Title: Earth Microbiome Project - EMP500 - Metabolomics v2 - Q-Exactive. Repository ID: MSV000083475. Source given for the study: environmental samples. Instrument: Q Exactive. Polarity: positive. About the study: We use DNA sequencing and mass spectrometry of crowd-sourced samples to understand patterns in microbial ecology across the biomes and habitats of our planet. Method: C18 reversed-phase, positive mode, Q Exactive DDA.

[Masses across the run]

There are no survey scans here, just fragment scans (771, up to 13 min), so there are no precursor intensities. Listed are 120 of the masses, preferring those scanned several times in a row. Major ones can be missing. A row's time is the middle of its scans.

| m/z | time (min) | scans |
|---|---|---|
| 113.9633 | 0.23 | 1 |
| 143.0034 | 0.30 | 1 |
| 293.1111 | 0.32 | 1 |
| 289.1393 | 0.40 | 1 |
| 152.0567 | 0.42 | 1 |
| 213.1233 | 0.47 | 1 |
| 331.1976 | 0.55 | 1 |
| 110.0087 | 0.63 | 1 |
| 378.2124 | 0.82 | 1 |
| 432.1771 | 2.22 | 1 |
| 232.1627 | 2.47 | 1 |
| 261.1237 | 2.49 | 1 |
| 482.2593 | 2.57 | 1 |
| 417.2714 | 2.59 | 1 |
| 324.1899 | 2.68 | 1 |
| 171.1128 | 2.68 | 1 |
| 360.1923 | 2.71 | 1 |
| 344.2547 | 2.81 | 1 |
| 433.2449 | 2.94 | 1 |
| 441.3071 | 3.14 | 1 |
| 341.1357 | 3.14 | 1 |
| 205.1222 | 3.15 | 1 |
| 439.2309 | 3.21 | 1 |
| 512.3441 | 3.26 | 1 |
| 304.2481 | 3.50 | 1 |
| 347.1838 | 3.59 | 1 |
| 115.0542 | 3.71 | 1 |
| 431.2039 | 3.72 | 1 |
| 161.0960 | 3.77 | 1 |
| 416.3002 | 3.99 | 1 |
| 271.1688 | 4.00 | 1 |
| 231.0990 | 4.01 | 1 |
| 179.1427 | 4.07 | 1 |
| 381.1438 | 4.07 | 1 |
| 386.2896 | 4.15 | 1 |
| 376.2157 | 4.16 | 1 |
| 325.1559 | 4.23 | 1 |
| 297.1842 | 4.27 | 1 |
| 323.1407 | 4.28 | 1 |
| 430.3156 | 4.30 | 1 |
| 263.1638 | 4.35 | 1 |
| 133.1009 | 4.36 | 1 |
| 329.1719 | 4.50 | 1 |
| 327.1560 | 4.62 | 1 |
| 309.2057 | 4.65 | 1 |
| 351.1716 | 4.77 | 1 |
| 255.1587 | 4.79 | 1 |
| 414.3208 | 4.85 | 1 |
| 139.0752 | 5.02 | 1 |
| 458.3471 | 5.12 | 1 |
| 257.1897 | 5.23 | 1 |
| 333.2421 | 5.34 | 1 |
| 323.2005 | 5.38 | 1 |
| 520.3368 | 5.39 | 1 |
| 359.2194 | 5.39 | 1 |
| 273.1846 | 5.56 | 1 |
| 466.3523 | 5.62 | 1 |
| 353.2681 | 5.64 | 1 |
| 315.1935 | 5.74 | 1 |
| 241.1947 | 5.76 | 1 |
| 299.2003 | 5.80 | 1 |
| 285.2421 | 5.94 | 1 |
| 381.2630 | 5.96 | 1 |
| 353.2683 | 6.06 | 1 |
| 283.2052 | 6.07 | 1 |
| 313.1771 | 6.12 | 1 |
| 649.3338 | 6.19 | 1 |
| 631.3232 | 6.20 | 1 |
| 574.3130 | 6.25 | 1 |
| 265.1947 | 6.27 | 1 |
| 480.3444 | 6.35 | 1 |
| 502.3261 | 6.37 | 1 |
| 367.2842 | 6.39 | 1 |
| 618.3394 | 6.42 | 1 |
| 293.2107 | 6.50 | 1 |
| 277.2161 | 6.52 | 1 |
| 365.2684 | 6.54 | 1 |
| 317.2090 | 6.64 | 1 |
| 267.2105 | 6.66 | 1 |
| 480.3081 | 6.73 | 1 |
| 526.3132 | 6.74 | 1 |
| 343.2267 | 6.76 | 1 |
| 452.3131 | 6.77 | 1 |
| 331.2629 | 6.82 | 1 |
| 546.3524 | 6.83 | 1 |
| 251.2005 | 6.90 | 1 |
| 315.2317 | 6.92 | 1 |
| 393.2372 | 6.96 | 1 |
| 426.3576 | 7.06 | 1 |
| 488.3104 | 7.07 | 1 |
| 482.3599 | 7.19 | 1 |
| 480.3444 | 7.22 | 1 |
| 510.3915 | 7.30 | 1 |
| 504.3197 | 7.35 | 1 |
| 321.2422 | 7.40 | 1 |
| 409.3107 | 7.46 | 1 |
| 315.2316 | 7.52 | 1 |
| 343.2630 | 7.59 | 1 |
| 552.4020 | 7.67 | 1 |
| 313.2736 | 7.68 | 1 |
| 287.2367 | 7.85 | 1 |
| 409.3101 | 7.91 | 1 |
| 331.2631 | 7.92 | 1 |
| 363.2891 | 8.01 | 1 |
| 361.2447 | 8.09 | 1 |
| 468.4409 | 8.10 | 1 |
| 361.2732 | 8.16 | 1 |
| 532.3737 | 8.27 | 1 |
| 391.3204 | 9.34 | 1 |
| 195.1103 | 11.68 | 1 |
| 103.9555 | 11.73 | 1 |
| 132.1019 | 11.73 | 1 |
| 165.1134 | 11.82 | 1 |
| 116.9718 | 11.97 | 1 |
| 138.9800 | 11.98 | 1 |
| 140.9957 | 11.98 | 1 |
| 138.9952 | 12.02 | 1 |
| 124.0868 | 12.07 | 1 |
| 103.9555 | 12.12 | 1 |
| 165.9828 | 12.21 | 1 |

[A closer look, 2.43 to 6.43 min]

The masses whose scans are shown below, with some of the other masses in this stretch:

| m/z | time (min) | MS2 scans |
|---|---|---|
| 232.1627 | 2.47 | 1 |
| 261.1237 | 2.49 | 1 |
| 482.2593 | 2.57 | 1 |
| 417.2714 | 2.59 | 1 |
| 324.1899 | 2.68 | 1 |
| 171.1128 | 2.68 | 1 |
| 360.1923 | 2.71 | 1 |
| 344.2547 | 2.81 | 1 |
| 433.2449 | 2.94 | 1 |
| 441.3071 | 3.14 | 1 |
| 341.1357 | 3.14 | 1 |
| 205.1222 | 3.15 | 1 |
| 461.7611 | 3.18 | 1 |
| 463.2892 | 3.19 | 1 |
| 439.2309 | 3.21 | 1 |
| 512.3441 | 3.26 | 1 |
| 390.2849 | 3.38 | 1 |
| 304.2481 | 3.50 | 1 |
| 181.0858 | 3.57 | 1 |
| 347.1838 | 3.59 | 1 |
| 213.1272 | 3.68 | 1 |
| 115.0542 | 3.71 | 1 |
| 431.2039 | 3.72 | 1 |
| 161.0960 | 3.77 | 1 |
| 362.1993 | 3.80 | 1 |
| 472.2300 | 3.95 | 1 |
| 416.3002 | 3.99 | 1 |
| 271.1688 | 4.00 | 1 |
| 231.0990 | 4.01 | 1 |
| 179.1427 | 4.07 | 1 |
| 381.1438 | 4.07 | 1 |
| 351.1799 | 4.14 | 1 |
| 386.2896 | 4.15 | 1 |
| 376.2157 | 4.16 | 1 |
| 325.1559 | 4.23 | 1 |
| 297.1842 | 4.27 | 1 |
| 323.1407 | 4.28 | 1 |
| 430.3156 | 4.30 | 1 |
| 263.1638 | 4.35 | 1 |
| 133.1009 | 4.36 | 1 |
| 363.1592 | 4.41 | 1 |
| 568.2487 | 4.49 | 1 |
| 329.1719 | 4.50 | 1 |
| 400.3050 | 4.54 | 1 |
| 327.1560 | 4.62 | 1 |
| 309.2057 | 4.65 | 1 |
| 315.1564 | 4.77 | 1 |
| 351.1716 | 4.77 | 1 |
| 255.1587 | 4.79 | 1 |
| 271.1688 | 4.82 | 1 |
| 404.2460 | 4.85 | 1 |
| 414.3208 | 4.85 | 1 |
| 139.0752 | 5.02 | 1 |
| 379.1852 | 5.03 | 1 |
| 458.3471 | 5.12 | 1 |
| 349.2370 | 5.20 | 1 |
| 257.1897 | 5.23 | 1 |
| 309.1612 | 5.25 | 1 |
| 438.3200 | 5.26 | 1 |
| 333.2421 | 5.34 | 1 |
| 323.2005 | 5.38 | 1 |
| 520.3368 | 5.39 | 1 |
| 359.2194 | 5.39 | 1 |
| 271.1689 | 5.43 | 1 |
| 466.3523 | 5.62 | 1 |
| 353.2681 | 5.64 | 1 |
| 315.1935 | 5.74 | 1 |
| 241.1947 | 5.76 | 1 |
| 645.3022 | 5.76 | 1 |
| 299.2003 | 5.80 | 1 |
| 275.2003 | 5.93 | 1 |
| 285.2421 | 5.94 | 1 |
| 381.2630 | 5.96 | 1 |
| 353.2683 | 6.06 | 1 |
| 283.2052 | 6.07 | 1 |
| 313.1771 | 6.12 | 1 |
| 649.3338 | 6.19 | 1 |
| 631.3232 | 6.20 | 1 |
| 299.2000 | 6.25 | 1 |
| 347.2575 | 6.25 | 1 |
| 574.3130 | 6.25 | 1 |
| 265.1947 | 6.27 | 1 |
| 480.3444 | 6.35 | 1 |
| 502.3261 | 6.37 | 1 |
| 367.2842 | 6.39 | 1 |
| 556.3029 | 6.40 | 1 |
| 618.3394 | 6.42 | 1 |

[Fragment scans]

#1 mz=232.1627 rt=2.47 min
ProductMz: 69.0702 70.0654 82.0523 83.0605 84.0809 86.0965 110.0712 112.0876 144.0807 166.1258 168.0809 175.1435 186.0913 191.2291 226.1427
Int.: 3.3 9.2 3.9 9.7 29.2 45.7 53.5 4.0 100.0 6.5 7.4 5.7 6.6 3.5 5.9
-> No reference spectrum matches. No formula scored well.

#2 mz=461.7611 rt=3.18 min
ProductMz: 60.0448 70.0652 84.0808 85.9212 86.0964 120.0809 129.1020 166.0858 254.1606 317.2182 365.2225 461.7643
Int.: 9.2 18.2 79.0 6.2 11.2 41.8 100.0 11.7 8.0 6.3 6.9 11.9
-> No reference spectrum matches. No formula scored well. Small ions: 129.1020 C6H13N2O+, 120.0809 C8H10N+, 86.0964 C5H12N+, 84.0808 C5H10N+, 70.0652 C4H8N+, 60.0448 C2H6NO+. Possible markers: 120.0809 (phenylalanine immonium), 84.0808 (lysine or pipecolate immonium), 70.0652 (proline immonium).

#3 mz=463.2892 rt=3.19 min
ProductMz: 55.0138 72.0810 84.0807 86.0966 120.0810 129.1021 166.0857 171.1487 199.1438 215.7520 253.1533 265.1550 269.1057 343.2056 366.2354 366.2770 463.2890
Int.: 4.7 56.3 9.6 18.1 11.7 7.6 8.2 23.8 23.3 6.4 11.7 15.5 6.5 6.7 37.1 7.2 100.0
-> Ion C22H40N4NaO5+, likely [M+Na]+ of C22H40N4O5; structure open. This ion alone may not settle the call.
Fragment ions:
  m/z 72.0810 C4H10N+
  m/z 84.0807 C5H10N+
  m/z 86.0966 C5H12N+
  m/z 120.0810 C8H10N+
  m/z 129.1021 C6H13N2O+
  m/z 166.0857 C9H12NO2+
  m/z 171.1487 C9H19N2O+
  m/z 199.1438 C10H19N2O2+
  m/z 265.1550 C14H21N2O3+
  m/z 366.2354 C17H33N3NaO4+ (C5H7NO lost)
  m/z 463.2890 C22H40N4NaO5+ precursor

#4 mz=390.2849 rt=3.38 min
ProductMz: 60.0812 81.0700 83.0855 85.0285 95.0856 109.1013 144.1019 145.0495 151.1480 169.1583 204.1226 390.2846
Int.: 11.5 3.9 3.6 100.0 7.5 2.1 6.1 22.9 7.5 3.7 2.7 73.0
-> Fragments are those of a acylcarnitine. Mass fits CAR 13:0;O2, C20H39NO6, as [M+H]+. Only the carbons, unsaturation and extra oxygens of the chain are known.
Fragment ions:
  m/z 60.0812 C3H10N+
  m/z 85.0285 C4H5O2+
  m/z 95.0856 C7H11+
  m/z 144.1019 C7H14NO2+
  m/z 145.0495 C6H9O4+
  m/z 151.1480 C11H19+
  m/z 390.2846 C20H40NO6+ precursor

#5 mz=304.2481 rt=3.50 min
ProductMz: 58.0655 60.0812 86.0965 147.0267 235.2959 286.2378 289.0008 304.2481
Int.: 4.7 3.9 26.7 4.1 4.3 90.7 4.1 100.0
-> The ion is C16H34NO4+.
Chance of each structure for C16H33NO4 [M+H]+:
  0.22 2-decyl-2-(hydroxymethyl)piperidine-3,4,5-triol, CCCCCCCCCCC1(CO)NCC(O)C(O)C1O
  0.13 CCCCCCCCCCC(O)C1NC(CO)C(O)C1O
  0.04 2-(hydroxymethyl)-1-(8-methylnonyl)piperidine-3,4,5-triol, CC(C)CCCCCCCN1CC(O)C(O)C(O)C1CO
  0.61 none of these
Fragment ions:
  m/z 58.0655 C3H8N+
  m/z 60.0812 C3H10N+
  m/z 86.0965 C5H12N+
  m/z 286.2378 C16H32NO3+ (H2O lost)
  m/z 304.2481 C16H34NO4+ precursor

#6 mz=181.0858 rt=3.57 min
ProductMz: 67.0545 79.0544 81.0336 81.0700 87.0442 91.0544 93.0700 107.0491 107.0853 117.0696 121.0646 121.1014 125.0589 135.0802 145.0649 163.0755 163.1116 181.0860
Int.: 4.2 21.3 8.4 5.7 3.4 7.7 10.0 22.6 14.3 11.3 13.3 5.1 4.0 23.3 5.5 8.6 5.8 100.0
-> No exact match. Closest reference: Terrein, CCCC1CC(=O)C(=O)C1=O ([M+H]+ 155.0703), shifted by +26.0157 (+C2H2). Formula C10H12O3, [M+H]+. The link is tentative.
Fragment ions:
  m/z 67.0545 C5H7+
  m/z 79.0544 C6H7+
  m/z 81.0336 C5H5O+
  m/z 81.0700 C6H9+
  m/z 91.0544 C7H7+ (C3H6O3 lost)
  m/z 93.0700 C7H9+ (C3H4O3 lost)
  m/z 107.0491 C7H7O+ (C3H6O2 lost)
  m/z 107.0853 C8H11+ (C2H2O3 lost)
  m/z 117.0696 C9H9+ (CH2O2 + H2O lost)
  m/z 121.0646 C8H9O+ (C2H4O2 lost)
  m/z 135.0802 C9H11O+ (CH2O2 lost)
  m/z 145.0649 C10H9O+ (2 H2O lost)
  m/z 163.0755 C10H11O2+ (H2O lost)
  m/z 181.0860 C10H13O3+ precursor

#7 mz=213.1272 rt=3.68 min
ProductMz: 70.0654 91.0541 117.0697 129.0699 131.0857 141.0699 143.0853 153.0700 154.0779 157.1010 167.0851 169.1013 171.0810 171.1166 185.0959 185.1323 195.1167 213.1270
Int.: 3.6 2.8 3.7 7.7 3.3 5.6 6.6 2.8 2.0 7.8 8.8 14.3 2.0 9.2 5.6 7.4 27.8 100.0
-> The ion is best explained as C15H17O+.
Fragment ions:
  m/z 91.0541 C7H7+
  m/z 117.0697 C9H9+ (C6H8O lost)
  m/z 129.0699 C10H9+ (C5H8O lost)
  m/z 131.0857 C10H11+ (C5H6O lost)
  m/z 141.0699 C11H9+ (C4H8O lost)
  m/z 143.0853 C11H11+ (C4H6O lost)
  m/z 153.0700 C12H9+ (C3H8O lost)
  m/z 157.1010 C12H13+ (C3H4O lost)
  m/z 167.0851 C13H11+ (C2H6O lost)
  m/z 169.1013 C13H13+ (C2H4O lost)
  m/z 171.0810 C12H11O+ (C3H6 lost)
  m/z 171.1166 C13H15+ (C2H2O lost)
  m/z 185.0959 C13H13O+ (C2H4 lost)
  m/z 185.1323 C14H17+ (CO lost)
  m/z 195.1167 C15H15+ (H2O lost)
  m/z 213.1270 C15H17O+ precursor

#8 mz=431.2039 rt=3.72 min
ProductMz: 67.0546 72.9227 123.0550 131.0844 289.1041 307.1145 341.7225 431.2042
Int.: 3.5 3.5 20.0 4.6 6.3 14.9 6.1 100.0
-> Best ion formula, uncertain: C22H32NaO7+. This ion alone may not settle the call.

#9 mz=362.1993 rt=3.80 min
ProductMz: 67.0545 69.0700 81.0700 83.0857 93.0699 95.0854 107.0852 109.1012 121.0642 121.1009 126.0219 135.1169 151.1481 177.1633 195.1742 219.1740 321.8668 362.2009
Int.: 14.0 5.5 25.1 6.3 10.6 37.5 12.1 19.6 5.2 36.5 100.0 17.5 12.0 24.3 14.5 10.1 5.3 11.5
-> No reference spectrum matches. Candidate ion formulas, none certain: C17H32NO5S+ 0.85. The first would be C17H31NO5S as [M+H]+. Under C17H32NO5S+: peaks explained: 219.1740 C15H23O+, 195.1742 C13H23O+, 177.1633 C13H21+, 151.1481 C11H19+, 135.1169 C10H15+, 126.0219 C2H8NO3S+, 121.1009 C9H13+, 121.0642 C8H9O+, 109.1012 C8H13+, 107.0852 C8H11+, 95.0854 C7H11+, 93.0699 C7H9+, 83.0857 C6H11+, 81.0700 C6H9+, 69.0700 C5H9+, 67.0545 C5H7+.

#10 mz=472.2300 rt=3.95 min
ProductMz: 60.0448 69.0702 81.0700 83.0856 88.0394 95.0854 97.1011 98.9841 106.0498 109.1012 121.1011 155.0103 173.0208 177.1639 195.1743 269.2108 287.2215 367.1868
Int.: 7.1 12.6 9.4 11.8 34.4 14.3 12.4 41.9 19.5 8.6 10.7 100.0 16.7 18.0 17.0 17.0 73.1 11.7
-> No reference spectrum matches. Candidate ion formulas, none certain: C24H35NNaO7+ 0.25. Small ions: 121.1011 C9H13+, 109.1012 C8H13+, 106.0498 C3H8NO3+, 97.1011 C7H13+, 95.0854 C7H11+, 88.0394 C3H6NO2+, 83.0856 C6H11+, 81.0700 C6H9+, 69.0702 C5H9+, 60.0448 C2H6NO+.

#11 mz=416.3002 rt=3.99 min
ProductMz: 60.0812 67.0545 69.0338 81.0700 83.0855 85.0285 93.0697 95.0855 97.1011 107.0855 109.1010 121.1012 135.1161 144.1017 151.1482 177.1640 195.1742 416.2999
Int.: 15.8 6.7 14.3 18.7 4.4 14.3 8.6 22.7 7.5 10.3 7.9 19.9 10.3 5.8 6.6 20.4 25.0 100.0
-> CAR 15:1;O2, C22H41NO6, [M+H]+; acylcarnitine by its class-specific fragments.
Fragment ions:
  m/z 60.0812 C3H10N+
  m/z 67.0545 C5H7+
  m/z 69.0338 C4H5O+
  m/z 81.0700 C6H9+
  m/z 83.0855 C6H11+
  m/z 85.0285 C4H5O2+
  m/z 93.0697 C7H9+
  m/z 95.0855 C7H11+
  m/z 97.1011 C7H13+
  m/z 107.0855 C8H11+
  m/z 109.1010 C8H13+
  m/z 121.1012 C9H13+
  m/z 135.1161 C10H15+
  m/z 144.1017 C7H14NO2+
  m/z 151.1482 C11H19+
  m/z 177.1640 C13H21+
  m/z 195.1742 C13H23O+
  m/z 416.2999 C22H42NO6+ precursor

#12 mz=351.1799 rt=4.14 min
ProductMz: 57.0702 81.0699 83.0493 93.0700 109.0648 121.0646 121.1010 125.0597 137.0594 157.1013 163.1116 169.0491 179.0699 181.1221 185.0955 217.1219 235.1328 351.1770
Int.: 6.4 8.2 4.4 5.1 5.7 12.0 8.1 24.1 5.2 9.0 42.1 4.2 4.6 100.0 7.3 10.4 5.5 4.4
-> Best ion formula, uncertain: C19H27O6+.
Chance of each structure for C19H26O6 [M+H]+:
  0.23 CC(=CC=C(O)C(=O)O)C(=O)CCC1C(=O)CCC2(C)C(O)CCC12
  0.77 none of these
Fragment ions:
  m/z 57.0702 C4H9+
  m/z 81.0699 C6H9+
  m/z 83.0493 C5H7O+
  m/z 93.0700 C7H9+
  m/z 109.0648 C7H9O+
  m/z 121.0646 C8H9O+
  m/z 121.1010 C9H13+
  m/z 125.0597 C7H9O2+
  m/z 137.0594 C8H9O2+
  m/z 157.1013 C12H13+
  m/z 163.1116 C11H15O+
  m/z 169.0491 C8H9O4+
  m/z 179.0699 C10H11O3+
  m/z 181.1221 C11H17O2+
  m/z 185.0955 C13H13O+
  m/z 217.1219 C14H17O2+
  m/z 235.1328 C14H19O3+
  m/z 351.1770 C19H27O6+ precursor

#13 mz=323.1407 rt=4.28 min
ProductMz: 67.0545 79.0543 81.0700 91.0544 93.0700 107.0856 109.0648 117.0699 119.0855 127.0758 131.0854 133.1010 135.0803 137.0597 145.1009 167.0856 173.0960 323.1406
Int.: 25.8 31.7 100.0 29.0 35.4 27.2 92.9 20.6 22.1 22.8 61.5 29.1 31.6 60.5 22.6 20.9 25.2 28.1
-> Best ion formula, uncertain: C19H24KO2+. This ion alone may not settle the call.
Fragment ions:
  m/z 67.0545 C5H7+
  m/z 79.0543 C6H7+
  m/z 81.0700 C6H9+
  m/z 91.0544 C7H7+
  m/z 93.0700 C7H9+
  m/z 107.0856 C8H11+
  m/z 109.0648 C7H9O+
  m/z 117.0699 C9H9+
  m/z 119.0855 C9H11+
  m/z 127.0758 C7H11O2+
  m/z 131.0854 C10H11+
  m/z 133.1010 C10H13+
  m/z 135.0803 C9H11O+
  m/z 137.0597 C8H9O2+
  m/z 145.1009 C11H13+
  m/z 167.0856 C13H11+
  m/z 173.0960 C12H13O+
  m/z 323.1406 C19H24KO2+ precursor

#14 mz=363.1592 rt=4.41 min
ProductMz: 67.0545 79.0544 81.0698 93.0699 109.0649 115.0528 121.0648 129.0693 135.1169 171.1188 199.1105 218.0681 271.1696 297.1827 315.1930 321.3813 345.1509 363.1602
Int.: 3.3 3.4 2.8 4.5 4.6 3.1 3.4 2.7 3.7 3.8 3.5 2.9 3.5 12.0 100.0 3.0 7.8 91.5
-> The ion is C23H23O4+. A better scan would help confirm this. Much of the strong signal is not assigned to this ion.

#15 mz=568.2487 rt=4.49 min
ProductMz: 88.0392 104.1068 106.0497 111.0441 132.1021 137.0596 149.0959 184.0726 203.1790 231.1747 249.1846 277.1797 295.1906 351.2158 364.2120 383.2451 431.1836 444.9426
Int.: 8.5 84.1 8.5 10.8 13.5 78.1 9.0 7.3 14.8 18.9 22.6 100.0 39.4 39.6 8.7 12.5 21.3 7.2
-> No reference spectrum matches. No formula scored well. Small ions: 149.0959 C10H13O+, 137.0596 C8H9O2+, 132.1021 C6H14NO2+, 111.0441 C6H7O2+, 106.0497 C3H8NO3+, 104.1068 C5H14NO+, 88.0392 C3H6NO2+. Possible markers: 104.1068 (choline).

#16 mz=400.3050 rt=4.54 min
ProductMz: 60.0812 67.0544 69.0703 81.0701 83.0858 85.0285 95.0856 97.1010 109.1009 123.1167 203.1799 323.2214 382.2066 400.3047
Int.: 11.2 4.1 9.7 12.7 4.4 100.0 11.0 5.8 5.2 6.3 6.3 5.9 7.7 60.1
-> Fragments are those of a acylcarnitine. Mass fits CAR 15:1;O, C22H41NO5, as [M+H]+.
Fragment ions:
  m/z 60.0812 C3H10N+
  m/z 67.0544 C5H7+
  m/z 69.0703 C5H9+
  m/z 81.0701 C6H9+
  m/z 83.0858 C6H11+
  m/z 85.0285 C4H5O2+
  m/z 95.0856 C7H11+
  m/z 97.1010 C7H13+
  m/z 109.1009 C8H13+
  m/z 123.1167 C9H15+
  m/z 203.1799 C15H23+
  m/z 323.2214 C19H31O4+
  m/z 400.3047 C22H42NO5+ precursor

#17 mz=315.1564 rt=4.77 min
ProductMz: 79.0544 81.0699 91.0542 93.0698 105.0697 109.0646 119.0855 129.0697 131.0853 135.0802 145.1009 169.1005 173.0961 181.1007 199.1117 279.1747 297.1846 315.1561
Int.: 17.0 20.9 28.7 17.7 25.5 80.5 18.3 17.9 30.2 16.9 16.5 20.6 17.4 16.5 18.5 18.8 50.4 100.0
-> Best ion formula, uncertain: C17H24NaO4+. A better scan would help confirm this.
Chance of each structure for C17H24O4 [M+Na]+:
  0.14 isotrichodermin, CC(=O)OC1CC2(C)C3(C)CCC(C)=CC3OC1C21CO1
  0.04 CC(=O)OC1CC2C(C)CCC3C(C)C(=O)OC23C=C1C
  0.82 none of these
Fragment ions:
  m/z 79.0544 C6H7+
  m/z 81.0699 C6H9+
  m/z 91.0542 C7H7+
  m/z 93.0698 C7H9+
  m/z 105.0697 C8H9+
  m/z 109.0646 C7H9O+
  m/z 119.0855 C9H11+
  m/z 129.0697 C10H9+
  m/z 131.0853 C10H11+
  m/z 135.0802 C9H11O+
  m/z 145.1009 C11H13+
  m/z 169.1005 C13H13+
  m/z 173.0961 C12H13O+
  m/z 181.1007 C14H13+
  m/z 199.1117 C14H15O+
  m/z 315.1561 C17H24NaO4+ precursor

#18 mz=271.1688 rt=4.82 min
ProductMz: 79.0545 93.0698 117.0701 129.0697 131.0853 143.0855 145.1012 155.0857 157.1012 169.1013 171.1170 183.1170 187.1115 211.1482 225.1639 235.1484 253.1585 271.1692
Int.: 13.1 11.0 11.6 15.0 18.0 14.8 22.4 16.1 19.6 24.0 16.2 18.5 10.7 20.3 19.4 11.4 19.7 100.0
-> The ion is C18H23O2+.
Fragment ions:
  m/z 79.0545 C6H7+
  m/z 93.0698 C7H9+
  m/z 117.0701 C9H9+
  m/z 129.0697 C10H9+
  m/z 131.0853 C10H11+
  m/z 143.0855 C11H11+
  m/z 145.1012 C11H13+
  m/z 155.0857 C12H11+
  m/z 157.1012 C12H13+
  m/z 169.1013 C13H13+
  m/z 171.1170 C13H15+
  m/z 183.1170 C14H15+ (C4H8O2 lost)
  m/z 187.1115 C13H15O+ (C5H8O lost)
  m/z 211.1482 C16H19+ (C2H4O2 lost)
  m/z 225.1639 C17H21+ (CH2O2 lost)
  m/z 235.1484 C18H19+ (2 H2O lost)
  m/z 253.1585 C18H21O+ (H2O lost)
  m/z 271.1692 C18H23O2+ precursor

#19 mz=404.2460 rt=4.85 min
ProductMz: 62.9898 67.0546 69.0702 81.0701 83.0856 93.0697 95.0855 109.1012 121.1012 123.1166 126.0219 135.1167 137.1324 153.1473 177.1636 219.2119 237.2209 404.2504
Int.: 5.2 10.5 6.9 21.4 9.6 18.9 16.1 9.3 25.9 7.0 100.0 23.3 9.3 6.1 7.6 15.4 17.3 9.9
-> A weak lead: FA 18:2;O amide of taurine, C20H37NO5S, [M+H]+.
Fragment ions:
  m/z 62.9898 CH3OS+
  m/z 67.0546 C5H7+
  m/z 69.0702 C5H9+
  m/z 81.0701 C6H9+
  m/z 83.0856 C6H11+
  m/z 93.0697 C7H9+
  m/z 95.0855 C7H11+
  m/z 109.1012 C8H13+
  m/z 121.1012 C9H13+
  m/z 123.1166 C9H15+
  m/z 126.0219 C2H8NO3S+
  m/z 135.1167 C10H15+
  m/z 137.1324 C10H17+
  m/z 177.1636 C13H21+
  m/z 237.2209 C16H29O+
  m/z 404.2504 C20H38NO5S+ precursor

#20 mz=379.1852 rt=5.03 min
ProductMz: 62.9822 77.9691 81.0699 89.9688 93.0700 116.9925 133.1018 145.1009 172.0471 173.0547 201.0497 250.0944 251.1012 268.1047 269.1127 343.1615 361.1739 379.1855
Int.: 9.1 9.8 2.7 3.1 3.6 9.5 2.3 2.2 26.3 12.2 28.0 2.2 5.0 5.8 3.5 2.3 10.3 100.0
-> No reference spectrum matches. No formula scored well. Neutral losses: H2O to 361.1739. Small ions: 145.1009 C11H13+, 93.0700 C7H9+, 81.0699 C6H9+.

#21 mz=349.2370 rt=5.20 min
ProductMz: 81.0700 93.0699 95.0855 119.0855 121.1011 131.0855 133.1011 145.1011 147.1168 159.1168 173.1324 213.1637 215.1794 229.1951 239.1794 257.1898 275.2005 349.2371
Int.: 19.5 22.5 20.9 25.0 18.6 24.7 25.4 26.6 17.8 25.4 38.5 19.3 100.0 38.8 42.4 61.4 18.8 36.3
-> The ion is C21H33O4+.
Fragment ions:
  m/z 81.0700 C6H9+
  m/z 93.0699 C7H9+
  m/z 95.0855 C7H11+
  m/z 119.0855 C9H11+
  m/z 121.1011 C9H13+
  m/z 131.0855 C10H11+
  m/z 133.1011 C10H13+
  m/z 145.1011 C11H13+
  m/z 147.1168 C11H15+
  m/z 159.1168 C12H15+
  m/z 173.1324 C13H17+
  m/z 213.1637 C16H21+
  m/z 215.1794 C16H23+
  m/z 229.1951 C17H25+
  m/z 239.1794 C18H23+
  m/z 257.1898 C18H25O+ (C3H8O3 lost)
  m/z 275.2005 C18H27O2+ (C3H6O2 lost)
  m/z 349.2371 C21H33O4+ precursor

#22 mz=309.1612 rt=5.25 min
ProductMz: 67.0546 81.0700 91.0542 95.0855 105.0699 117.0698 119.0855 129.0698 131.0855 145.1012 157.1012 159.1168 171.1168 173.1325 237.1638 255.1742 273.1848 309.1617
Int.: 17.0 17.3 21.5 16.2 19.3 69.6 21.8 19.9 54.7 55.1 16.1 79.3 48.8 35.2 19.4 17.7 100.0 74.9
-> Best ion formula, uncertain: C18H26ClO2+.
Fragment ions:
  m/z 67.0546 C5H7+
  m/z 81.0700 C6H9+
  m/z 91.0542 C7H7+
  m/z 95.0855 C7H11+
  m/z 105.0699 C8H9+
  m/z 117.0698 C9H9+
  m/z 119.0855 C9H11+
  m/z 129.0698 C10H9+
  m/z 131.0855 C10H11+
  m/z 145.1012 C11H13+
  m/z 157.1012 C12H13+
  m/z 159.1168 C12H15+
  m/z 171.1168 C13H15+
  m/z 173.1325 C13H17+
  m/z 237.1638 C18H21+
  m/z 255.1742 C18H23O+
  m/z 273.1848 C18H25O2+ (HCl lost)
  m/z 309.1617 C18H26ClO2+ precursor

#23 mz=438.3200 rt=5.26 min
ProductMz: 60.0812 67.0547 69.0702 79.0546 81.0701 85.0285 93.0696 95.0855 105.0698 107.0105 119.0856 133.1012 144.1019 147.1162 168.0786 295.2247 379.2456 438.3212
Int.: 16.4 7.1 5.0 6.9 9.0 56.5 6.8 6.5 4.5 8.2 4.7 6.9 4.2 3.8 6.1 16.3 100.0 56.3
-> Best ion formula, uncertain: C23H45NNaO5+. This ion alone may not settle the call.
Fragment ions:
  m/z 60.0812 C3H10N+
  m/z 67.0547 C5H7+
  m/z 69.0702 C5H9+
  m/z 79.0546 C6H7+
  m/z 81.0701 C6H9+
  m/z 85.0285 C4H5O2+
  m/z 93.0696 C7H9+
  m/z 95.0855 C7H11+
  m/z 105.0698 C8H9+
  m/z 107.0105 C4H4NaO2+
  m/z 119.0856 C9H11+
  m/z 133.1012 C10H13+
  m/z 144.1019 C7H14NO2+
  m/z 295.2247 C16H32NaO3+
  m/z 379.2456 C20H36NaO5+ (C3H9N lost)
  m/z 438.3212 C23H45NNaO5+ precursor

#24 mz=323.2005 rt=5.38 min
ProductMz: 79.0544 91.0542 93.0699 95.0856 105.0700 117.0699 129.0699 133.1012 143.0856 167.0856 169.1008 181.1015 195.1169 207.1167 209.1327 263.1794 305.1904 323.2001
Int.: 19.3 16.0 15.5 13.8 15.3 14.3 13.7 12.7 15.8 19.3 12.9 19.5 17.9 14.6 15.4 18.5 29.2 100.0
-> The ion is C22H27O2+.
Fragment ions:
  m/z 79.0544 C6H7+
  m/z 91.0542 C7H7+
  m/z 93.0699 C7H9+
  m/z 95.0856 C7H11+
  m/z 105.0700 C8H9+
  m/z 117.0699 C9H9+
  m/z 129.0699 C10H9+
  m/z 133.1012 C10H13+
  m/z 143.0856 C11H11+
  m/z 167.0856 C13H11+
  m/z 169.1008 C13H13+
  m/z 181.1015 C14H13+
  m/z 195.1169 C15H15+
  m/z 207.1167 C16H15+
  m/z 209.1327 C16H17+
  m/z 263.1794 C20H23+ (C2H4O2 lost)
  m/z 305.1904 C22H25O+ (H2O lost)
  m/z 323.2001 C22H27O2+ precursor

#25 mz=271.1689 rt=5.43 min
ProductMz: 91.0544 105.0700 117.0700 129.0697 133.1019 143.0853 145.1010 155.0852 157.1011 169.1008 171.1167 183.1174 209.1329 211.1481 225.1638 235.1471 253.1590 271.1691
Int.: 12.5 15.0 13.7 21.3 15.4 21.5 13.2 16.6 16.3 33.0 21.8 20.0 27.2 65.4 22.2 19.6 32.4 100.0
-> The ion is C18H23O2+.
Fragment ions:
  m/z 91.0544 C7H7+
  m/z 105.0700 C8H9+
  m/z 117.0700 C9H9+
  m/z 129.0697 C10H9+
  m/z 133.1019 C10H13+
  m/z 143.0853 C11H11+
  m/z 145.1010 C11H13+
  m/z 155.0852 C12H11+
  m/z 157.1011 C12H13+
  m/z 169.1008 C13H13+
  m/z 171.1167 C13H15+
  m/z 183.1174 C14H15+ (C4H8O2 lost)
  m/z 209.1329 C16H17+ (C2H6O2 lost)
  m/z 211.1481 C16H19+ (C2H4O2 lost)
  m/z 225.1638 C17H21+ (CH2O2 lost)
  m/z 235.1471 C18H19+ (2 H2O lost)
  m/z 253.1590 C18H21O+ (H2O lost)
  m/z 271.1691 C18H23O2+ precursor

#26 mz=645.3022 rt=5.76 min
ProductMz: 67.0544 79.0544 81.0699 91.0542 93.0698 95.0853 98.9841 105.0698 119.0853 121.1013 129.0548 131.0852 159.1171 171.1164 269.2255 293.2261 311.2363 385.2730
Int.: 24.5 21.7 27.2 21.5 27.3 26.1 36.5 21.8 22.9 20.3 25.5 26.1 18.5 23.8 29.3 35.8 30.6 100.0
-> A weak lead: LPI 22:6, C31H49O12P, [M+H]+.
Fragment ions:
  m/z 67.0544 C5H7+
  m/z 79.0544 C6H7+
  m/z 81.0699 C6H9+
  m/z 91.0542 C7H7+
  m/z 93.0698 C7H9+
  m/z 95.0853 C7H11+
  m/z 98.9841 H4O4P+
  m/z 105.0698 C8H9+
  m/z 119.0853 C9H11+
  m/z 121.1013 C9H13+
  m/z 129.0548 C6H9O3+
  m/z 131.0852 C10H11+
  m/z 159.1171 C12H15+
  m/z 171.1164 C13H15+
  m/z 269.2255 C20H29+
  m/z 293.2261 C22H29+
  m/z 311.2363 C22H31O+
  m/z 385.2730 C25H37O3+

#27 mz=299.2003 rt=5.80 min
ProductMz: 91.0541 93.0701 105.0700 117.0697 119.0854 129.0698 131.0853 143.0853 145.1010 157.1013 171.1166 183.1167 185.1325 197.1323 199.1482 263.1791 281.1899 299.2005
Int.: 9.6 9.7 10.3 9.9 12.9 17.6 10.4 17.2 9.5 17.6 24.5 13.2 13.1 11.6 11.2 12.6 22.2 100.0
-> The ion is C20H27O2+.
Fragment ions:
  m/z 91.0541 C7H7+
  m/z 93.0701 C7H9+
  m/z 105.0700 C8H9+
  m/z 117.0697 C9H9+
  m/z 119.0854 C9H11+
  m/z 129.0698 C10H9+
  m/z 131.0853 C10H11+
  m/z 143.0853 C11H11+
  m/z 145.1010 C11H13+
  m/z 157.1013 C12H13+
  m/z 171.1166 C13H15+
  m/z 183.1167 C14H15+
  m/z 185.1325 C14H17+
  m/z 197.1323 C15H17+
  m/z 199.1482 C15H19+
  m/z 263.1791 C20H23+ (2 H2O lost)
  m/z 281.1899 C20H25O+ (H2O lost)
  m/z 299.2005 C20H27O2+ precursor

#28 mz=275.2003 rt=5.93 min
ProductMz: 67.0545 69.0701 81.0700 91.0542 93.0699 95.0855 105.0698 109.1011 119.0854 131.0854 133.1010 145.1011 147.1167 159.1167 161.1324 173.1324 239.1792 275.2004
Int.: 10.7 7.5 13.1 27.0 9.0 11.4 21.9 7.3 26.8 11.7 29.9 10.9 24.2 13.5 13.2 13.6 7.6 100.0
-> The ion is C18H27O2+.
Fragment ions:
  m/z 67.0545 C5H7+
  m/z 69.0701 C5H9+
  m/z 81.0700 C6H9+
  m/z 91.0542 C7H7+
  m/z 93.0699 C7H9+
  m/z 95.0855 C7H11+
  m/z 105.0698 C8H9+
  m/z 109.1011 C8H13+
  m/z 119.0854 C9H11+
  m/z 131.0854 C10H11+
  m/z 133.1010 C10H13+
  m/z 145.1011 C11H13+
  m/z 147.1167 C11H15+
  m/z 159.1167 C12H15+
  m/z 161.1324 C12H17+
  m/z 173.1324 C13H17+
  m/z 239.1792 C18H23+ (2 H2O lost)
  m/z 275.2004 C18H27O2+ precursor

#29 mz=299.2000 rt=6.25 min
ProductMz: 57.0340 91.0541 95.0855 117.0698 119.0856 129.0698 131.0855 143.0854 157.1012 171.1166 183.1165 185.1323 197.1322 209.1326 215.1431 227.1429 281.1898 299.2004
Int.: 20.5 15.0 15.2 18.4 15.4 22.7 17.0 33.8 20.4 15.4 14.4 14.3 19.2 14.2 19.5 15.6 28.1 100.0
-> The ion is C20H27O2+.
Fragment ions:
  m/z 57.0340 C3H5O+
  m/z 91.0541 C7H7+
  m/z 95.0855 C7H11+
  m/z 117.0698 C9H9+
  m/z 119.0856 C9H11+
  m/z 129.0698 C10H9+
  m/z 131.0855 C10H11+
  m/z 143.0854 C11H11+
  m/z 157.1012 C12H13+
  m/z 171.1166 C13H15+
  m/z 183.1165 C14H15+
  m/z 185.1323 C14H17+
  m/z 197.1322 C15H17+
  m/z 209.1326 C16H17+ (C4H10O2 lost)
  m/z 215.1431 C15H19O+ (C5H8O lost)
  m/z 227.1429 C16H19O+ (C4H8O lost)
  m/z 281.1898 C20H25O+ (H2O lost)
  m/z 299.2004 C20H27O2+ precursor

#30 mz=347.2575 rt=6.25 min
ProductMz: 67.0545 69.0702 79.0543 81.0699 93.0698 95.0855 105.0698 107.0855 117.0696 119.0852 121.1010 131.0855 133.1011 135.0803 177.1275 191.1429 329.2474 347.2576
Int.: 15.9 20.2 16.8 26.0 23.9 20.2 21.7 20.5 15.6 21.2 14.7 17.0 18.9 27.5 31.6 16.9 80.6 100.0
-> Best ion formula, uncertain: C22H35O3+.
Fragment ions:
  m/z 67.0545 C5H7+
  m/z 69.0702 C5H9+
  m/z 79.0543 C6H7+
  m/z 81.0699 C6H9+
  m/z 93.0698 C7H9+
  m/z 95.0855 C7H11+
  m/z 105.0698 C8H9+
  m/z 107.0855 C8H11+
  m/z 117.0696 C9H9+
  m/z 119.0852 C9H11+
  m/z 121.1010 C9H13+
  m/z 131.0855 C10H11+
  m/z 133.1011 C10H13+
  m/z 135.0803 C9H11O+
  m/z 177.1275 C12H17O+
  m/z 191.1429 C13H19O+
  m/z 329.2474 C22H33O2+ (H2O lost)
  m/z 347.2576 C22H35O3+ precursor

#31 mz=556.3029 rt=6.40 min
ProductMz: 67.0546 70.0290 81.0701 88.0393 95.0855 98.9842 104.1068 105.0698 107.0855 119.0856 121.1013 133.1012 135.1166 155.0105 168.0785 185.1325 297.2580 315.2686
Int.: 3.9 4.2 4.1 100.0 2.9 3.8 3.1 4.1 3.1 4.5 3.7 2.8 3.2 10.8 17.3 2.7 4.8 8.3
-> Best ion formula, uncertain: C28H47NO8P+. This ion alone may not settle the call.
Fragment ions:
  m/z 70.0290 C3H4NO+
  m/z 81.0701 C6H9+
  m/z 88.0393 C3H6NO2+
  m/z 105.0698 C8H9+
  m/z 119.0856 C9H11+
  m/z 155.0105 C3H8O5P+
  m/z 168.0785 C5H15NO3P+
  m/z 297.2580 C22H33+
  m/z 315.2686 C22H35O+

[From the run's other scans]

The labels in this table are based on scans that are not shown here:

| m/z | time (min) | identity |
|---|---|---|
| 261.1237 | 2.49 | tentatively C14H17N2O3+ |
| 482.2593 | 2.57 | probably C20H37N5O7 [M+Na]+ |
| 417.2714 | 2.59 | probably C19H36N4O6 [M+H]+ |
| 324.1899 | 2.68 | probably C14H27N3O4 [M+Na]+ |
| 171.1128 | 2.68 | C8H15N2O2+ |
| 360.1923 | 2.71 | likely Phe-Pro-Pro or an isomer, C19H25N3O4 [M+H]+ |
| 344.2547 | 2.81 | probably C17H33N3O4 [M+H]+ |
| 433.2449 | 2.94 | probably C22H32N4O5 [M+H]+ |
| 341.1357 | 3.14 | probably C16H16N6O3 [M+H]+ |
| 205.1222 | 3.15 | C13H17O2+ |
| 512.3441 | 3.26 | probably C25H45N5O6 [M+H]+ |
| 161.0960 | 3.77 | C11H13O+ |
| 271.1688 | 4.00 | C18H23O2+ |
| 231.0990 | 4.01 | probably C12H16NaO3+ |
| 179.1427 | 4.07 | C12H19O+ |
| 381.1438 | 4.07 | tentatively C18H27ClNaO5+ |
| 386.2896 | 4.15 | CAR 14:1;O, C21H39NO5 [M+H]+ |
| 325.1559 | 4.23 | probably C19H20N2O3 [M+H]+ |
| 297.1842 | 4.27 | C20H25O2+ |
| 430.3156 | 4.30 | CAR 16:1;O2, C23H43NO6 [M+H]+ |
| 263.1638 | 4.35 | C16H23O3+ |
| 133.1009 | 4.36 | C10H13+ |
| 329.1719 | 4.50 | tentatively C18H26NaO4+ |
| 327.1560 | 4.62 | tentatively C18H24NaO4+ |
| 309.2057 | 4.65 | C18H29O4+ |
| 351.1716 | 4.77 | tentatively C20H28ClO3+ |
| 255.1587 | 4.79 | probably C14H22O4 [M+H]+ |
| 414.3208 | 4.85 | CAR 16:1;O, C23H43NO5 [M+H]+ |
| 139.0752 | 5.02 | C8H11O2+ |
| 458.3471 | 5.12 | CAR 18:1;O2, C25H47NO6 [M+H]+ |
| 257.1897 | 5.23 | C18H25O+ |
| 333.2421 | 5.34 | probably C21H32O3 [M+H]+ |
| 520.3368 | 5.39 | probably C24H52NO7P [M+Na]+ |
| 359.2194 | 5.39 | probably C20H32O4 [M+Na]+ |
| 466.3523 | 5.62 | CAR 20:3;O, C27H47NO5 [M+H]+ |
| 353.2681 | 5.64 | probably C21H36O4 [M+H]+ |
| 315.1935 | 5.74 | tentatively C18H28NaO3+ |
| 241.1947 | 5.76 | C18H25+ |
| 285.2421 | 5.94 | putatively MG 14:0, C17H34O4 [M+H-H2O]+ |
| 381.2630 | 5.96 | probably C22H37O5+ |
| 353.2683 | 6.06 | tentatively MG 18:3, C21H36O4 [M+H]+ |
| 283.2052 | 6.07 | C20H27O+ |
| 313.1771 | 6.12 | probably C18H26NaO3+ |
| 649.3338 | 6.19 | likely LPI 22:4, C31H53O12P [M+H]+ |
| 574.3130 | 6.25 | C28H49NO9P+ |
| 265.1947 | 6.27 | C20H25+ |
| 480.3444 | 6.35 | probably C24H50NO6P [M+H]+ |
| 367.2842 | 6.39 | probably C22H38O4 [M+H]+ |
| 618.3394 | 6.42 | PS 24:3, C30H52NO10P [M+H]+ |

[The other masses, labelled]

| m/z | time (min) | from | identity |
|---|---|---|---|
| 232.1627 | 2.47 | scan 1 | unknown |
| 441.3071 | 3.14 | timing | probably [M+H]+ of the molecule that gives 463.2892 (C22H40N4O5) |
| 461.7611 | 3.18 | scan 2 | unknown |
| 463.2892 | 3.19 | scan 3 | probably C22H40N4O5 [M+Na]+ |
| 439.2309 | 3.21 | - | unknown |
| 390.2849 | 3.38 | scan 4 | CAR 13:0;O2, C20H39NO6 [M+H]+ |
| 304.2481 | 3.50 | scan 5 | C16H34NO4+ |
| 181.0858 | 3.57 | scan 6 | probably C10H12O3 [M+H]+ |
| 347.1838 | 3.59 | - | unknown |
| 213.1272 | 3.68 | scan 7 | C15H17O+ |
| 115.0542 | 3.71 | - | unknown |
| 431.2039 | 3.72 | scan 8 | tentatively C22H32NaO7+ |
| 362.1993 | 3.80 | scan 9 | unknown |
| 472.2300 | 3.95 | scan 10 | unknown |
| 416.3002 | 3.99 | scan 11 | CAR 15:1;O2, C22H41NO6 [M+H]+ |
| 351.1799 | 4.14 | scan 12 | tentatively C19H27O6+ |
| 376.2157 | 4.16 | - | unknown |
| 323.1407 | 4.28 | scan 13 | tentatively C19H24KO2+ |
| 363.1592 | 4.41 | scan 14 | probably C23H23O4+ (the spectrum may be mixed) |
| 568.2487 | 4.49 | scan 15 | unknown |
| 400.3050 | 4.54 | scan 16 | CAR 15:1;O, C22H41NO5 [M+H]+ |
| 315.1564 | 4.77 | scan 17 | tentatively C17H24NaO4+ |
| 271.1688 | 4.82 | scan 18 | C18H23O2+ |
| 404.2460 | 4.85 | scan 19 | tentatively FA 18:2;O amide of taurine, C20H37NO5S [M+H]+ |
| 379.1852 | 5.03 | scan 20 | unknown |
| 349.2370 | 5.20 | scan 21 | C21H33O4+ |
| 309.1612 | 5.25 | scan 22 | tentatively C18H26ClO2+ |
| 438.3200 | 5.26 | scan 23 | tentatively C23H45NNaO5+ |
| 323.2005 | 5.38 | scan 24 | C22H27O2+ |
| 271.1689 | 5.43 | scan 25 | C18H23O2+ |
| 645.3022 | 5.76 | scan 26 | tentatively LPI 22:6, C31H49O12P [M+H]+ |
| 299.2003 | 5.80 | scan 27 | C20H27O2+ |
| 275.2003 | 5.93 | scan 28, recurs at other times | C18H27O2+ (perhaps background, or a peak's tail) |
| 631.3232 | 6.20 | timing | probably [M+H-H2O]+ of the molecule that gives 649.3338 (likely LPI 22:4) |
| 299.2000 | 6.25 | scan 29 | C20H27O2+ |
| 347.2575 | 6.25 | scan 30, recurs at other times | tentatively C22H35O3+ (perhaps background, or a peak's tail) |
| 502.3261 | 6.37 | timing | probably [M+Na]+ of the molecule that gives 480.3444 (C24H50NO6P) |
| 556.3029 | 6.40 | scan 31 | tentatively C28H47NO8P+ |

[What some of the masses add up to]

- At 3.19 min, 2 masses probably come from one molecule, C22H40N4O5: 463.2892 [M+Na]+ and 441.3071 [M+H]+.
- At 6.19 min, 2 masses probably come from one molecule, likely LPI 22:4 (C31H53O12P): 649.3338 [M+H]+ and 631.3232 [M+H-H2O]+.
- At 6.35 min, 2 masses probably come from one molecule, C24H50NO6P: 480.3444 [M+H]+ and 502.3261 [M+Na]+.